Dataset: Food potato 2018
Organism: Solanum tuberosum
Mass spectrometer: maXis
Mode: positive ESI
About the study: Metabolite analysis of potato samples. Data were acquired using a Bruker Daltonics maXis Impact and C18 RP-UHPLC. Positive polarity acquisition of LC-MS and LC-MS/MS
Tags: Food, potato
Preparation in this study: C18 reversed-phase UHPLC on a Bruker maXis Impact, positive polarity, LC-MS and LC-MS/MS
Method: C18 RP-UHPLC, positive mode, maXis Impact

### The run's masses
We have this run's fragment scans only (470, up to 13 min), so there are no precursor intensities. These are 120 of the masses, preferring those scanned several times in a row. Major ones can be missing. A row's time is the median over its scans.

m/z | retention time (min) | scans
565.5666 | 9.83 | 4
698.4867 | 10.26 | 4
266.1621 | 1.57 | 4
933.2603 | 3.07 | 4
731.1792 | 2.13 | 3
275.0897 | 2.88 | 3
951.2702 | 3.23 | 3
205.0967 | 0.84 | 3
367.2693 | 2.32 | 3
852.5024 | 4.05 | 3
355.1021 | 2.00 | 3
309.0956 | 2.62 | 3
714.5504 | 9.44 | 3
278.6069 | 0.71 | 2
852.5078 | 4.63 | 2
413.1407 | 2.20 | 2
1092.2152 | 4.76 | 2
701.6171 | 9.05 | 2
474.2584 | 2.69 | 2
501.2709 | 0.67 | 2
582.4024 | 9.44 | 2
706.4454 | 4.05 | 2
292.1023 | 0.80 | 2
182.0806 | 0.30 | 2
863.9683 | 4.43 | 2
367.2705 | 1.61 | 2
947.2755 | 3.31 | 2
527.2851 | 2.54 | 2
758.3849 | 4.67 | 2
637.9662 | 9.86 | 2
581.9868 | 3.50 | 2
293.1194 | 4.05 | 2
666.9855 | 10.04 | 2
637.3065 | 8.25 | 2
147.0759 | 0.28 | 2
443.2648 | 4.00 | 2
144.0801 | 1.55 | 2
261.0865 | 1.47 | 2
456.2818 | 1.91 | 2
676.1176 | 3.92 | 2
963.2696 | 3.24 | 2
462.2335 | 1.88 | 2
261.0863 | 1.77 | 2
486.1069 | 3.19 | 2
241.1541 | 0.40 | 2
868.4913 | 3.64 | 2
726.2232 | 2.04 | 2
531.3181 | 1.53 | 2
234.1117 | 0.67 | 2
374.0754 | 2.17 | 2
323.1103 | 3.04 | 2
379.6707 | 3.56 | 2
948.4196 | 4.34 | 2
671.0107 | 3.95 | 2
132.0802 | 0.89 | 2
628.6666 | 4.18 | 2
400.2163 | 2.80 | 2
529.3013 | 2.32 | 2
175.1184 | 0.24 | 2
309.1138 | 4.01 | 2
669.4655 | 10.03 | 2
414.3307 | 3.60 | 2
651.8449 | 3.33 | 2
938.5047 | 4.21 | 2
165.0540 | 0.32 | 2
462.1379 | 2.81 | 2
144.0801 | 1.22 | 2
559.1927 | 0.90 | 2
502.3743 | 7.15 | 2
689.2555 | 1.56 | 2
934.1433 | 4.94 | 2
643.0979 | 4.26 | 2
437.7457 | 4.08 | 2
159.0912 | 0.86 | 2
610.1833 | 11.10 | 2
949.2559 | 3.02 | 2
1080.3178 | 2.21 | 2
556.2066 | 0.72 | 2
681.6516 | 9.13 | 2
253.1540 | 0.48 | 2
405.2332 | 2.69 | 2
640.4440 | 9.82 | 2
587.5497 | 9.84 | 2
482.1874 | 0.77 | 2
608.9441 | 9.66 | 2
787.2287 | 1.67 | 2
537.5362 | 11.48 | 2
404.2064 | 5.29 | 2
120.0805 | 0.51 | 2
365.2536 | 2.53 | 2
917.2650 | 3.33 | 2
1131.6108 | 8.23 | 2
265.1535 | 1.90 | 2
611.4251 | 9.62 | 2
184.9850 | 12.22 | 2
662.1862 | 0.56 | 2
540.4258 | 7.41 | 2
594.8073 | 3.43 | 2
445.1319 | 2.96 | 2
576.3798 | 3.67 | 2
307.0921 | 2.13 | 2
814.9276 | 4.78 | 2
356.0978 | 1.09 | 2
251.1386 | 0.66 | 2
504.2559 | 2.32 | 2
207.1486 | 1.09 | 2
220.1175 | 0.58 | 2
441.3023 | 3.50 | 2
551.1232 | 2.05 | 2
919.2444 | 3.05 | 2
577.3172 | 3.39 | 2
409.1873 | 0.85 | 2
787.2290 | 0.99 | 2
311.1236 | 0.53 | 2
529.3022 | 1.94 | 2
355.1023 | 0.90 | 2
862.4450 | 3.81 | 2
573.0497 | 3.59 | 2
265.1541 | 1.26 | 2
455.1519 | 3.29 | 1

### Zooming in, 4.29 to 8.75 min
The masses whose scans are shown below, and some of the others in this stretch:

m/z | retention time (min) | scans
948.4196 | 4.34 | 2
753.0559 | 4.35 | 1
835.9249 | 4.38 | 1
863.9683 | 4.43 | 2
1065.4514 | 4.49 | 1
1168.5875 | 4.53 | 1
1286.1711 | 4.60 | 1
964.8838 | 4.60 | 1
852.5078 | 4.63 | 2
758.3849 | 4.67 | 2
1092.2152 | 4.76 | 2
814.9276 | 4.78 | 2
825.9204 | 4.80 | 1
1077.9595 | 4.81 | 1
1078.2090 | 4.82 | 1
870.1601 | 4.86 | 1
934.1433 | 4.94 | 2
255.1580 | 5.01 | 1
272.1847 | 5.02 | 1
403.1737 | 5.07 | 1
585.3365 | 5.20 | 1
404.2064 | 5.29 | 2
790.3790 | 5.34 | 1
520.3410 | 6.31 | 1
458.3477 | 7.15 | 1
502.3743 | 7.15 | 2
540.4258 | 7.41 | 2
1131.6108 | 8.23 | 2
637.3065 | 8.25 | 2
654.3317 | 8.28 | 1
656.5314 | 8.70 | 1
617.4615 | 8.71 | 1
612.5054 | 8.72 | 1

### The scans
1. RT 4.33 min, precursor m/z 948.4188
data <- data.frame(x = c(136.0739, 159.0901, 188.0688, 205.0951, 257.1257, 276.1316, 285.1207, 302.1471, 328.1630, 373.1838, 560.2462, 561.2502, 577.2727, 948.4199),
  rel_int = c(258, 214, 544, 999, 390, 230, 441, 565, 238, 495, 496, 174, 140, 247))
Tentative composition C49H58N9O11+.
Fragment ions: 948.4199 precursor | 159.0901 C10H11N2+

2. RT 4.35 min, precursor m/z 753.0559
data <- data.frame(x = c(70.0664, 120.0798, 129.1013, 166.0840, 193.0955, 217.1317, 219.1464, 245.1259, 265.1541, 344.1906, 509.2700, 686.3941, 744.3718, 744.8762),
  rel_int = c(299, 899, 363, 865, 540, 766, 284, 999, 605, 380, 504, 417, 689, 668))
No formula scored well. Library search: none.

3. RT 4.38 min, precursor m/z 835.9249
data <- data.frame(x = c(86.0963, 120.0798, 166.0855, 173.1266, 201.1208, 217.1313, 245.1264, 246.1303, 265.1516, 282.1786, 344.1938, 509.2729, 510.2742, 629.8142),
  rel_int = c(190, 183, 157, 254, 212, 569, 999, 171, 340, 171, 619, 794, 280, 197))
By mass alone: 86.0963 C5H12N+. No formula scored well. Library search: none.

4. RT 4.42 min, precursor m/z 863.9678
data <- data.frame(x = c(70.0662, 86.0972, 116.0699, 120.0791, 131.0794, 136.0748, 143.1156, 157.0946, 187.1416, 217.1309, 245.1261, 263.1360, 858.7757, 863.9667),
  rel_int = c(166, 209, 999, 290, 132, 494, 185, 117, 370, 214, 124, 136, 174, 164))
By mass alone: 116.0699 C5H10NO2+, 86.0972 C5H12N+, 70.0662 C4H8N+. No formula scored well. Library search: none.

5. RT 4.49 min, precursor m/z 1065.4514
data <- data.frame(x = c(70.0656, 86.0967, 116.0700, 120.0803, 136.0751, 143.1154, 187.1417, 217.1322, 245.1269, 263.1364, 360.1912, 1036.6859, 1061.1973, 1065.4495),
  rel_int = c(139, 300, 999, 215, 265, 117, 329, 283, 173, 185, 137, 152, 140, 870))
By mass alone: 120.0803 C8H10N+, 116.0700 C5H10NO2+, 86.0967 C5H12N+, 70.0656 C4H8N+. No formula scored well. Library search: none.

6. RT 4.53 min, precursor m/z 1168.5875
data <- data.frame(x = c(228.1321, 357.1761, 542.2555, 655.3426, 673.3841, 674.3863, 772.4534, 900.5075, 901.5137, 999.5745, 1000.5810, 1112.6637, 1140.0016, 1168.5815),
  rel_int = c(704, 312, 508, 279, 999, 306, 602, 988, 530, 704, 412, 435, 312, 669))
No formula scored well. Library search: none.

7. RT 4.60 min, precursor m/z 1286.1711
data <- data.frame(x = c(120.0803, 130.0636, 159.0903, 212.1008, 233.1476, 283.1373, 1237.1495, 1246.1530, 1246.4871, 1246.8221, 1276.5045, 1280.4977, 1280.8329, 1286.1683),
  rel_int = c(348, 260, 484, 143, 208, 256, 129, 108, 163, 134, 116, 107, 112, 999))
By mass alone: 120.0803 C8H10N+. No formula scored well. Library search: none.

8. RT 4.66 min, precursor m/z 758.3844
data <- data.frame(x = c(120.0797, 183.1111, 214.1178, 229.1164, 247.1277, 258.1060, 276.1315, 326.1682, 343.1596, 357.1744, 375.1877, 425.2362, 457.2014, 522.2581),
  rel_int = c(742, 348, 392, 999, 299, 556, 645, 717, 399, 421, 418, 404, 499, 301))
No formula scored well. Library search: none.

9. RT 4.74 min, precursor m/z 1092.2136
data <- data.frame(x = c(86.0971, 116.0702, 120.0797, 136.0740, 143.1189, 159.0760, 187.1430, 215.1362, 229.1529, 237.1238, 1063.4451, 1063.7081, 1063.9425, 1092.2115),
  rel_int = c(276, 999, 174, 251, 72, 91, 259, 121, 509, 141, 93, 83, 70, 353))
By mass alone: 116.0702 C5H10NO2+, 86.0971 C5H12N+. No formula scored well. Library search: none.

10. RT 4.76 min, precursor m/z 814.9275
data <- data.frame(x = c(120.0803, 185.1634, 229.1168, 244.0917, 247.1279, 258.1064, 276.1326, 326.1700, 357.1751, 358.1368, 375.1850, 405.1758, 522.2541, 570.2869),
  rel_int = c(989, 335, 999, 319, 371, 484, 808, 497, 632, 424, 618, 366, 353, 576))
By mass alone: 120.0803 C8H10N+. No formula scored well. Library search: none.

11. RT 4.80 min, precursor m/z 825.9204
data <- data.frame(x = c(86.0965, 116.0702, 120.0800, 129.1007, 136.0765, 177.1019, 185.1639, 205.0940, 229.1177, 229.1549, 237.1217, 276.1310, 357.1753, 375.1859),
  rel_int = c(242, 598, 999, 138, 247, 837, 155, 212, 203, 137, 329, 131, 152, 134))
By mass alone: 116.0702 C5H10NO2+, 86.0965 C5H12N+. No formula scored well. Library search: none.

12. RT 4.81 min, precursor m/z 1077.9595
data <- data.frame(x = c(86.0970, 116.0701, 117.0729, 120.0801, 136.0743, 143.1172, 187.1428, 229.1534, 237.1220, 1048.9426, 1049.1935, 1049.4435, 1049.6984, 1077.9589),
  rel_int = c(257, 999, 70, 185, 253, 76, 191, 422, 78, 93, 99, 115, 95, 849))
By mass alone: 116.0701 C5H10NO2+, 86.0970 C5H12N+. No formula scored well. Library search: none.

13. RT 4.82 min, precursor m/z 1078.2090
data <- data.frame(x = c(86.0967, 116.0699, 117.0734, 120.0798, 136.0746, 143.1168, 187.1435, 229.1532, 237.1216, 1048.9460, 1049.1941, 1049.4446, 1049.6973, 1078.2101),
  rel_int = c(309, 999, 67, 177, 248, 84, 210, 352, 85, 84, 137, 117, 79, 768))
By mass alone: 116.0699 C5H10NO2+, 86.0967 C5H12N+. No formula scored well. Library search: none.

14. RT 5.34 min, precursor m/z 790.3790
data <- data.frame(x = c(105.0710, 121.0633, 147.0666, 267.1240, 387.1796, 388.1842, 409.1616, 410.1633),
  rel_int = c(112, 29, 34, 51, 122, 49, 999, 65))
Tentative composition C44H56NO12+. This ion alone may not settle the call.
Fragment ions: 409.1616 C24H25O6+ | 387.1796 C22H27O6+

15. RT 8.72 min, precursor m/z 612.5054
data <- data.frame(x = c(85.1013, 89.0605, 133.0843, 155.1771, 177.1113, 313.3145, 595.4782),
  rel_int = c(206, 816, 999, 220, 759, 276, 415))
Tentatively CCCCCCCCCCCCCCCCOCCOCCOCCOCCOCCOCCOCCOCCO or a related isomer (C32H66O9, [M+NH4]+).
Fragment ions: 595.4782 C32H67O9+ (loss of NH3) | 85.1013 C6H13+

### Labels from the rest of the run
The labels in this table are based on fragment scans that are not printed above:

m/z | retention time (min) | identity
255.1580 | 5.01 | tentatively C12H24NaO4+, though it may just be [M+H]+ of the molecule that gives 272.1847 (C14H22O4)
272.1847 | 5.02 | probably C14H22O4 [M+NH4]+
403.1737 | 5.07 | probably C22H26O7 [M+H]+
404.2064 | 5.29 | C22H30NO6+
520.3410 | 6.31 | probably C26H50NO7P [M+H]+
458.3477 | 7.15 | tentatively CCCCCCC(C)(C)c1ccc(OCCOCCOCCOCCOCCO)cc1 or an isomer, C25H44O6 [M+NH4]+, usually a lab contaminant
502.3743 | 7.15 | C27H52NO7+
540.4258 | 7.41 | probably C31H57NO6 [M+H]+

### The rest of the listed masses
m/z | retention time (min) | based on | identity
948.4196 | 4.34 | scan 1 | tentatively C49H58N9O11+
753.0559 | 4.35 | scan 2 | unknown
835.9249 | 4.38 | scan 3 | unknown
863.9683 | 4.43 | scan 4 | unknown
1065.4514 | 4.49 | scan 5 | unknown
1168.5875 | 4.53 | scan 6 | unknown
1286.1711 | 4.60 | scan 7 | unknown
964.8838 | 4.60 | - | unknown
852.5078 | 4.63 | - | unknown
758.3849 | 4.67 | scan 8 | unknown
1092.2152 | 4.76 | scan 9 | unknown
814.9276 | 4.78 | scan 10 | unknown
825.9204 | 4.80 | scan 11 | unknown
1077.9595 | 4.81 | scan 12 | unknown
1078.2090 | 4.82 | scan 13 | unknown
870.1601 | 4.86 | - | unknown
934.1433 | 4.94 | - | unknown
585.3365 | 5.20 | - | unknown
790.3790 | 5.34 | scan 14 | tentatively C44H56NO12+
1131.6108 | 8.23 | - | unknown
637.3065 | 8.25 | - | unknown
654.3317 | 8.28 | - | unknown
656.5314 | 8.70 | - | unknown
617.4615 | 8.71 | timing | probably [M+Na]+ of the molecule that gives 612.5054 (tentatively CCCCCCCCCCCCCCCCOCCOCCOCCOCCOCCOCCOCCOCCO or an isomer), usually a lab contaminant
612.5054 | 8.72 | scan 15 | tentatively CCCCCCCCCCCCCCCCOCCOCCOCCOCCOCCOCCOCCOCCO or an isomer, C32H66O9 [M+NH4]+, usually a lab contaminant

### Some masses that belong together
- At 8.72 min, 2 masses probably come from one molecule, tentatively CCCCCCCCCCCCCCCCOCCOCCOCCOCCOCCOCCOCCOCCO or an isomer (C32H66O9), usually a lab contaminant: 612.5054 [M+NH4]+ and 617.4615 [M+Na]+.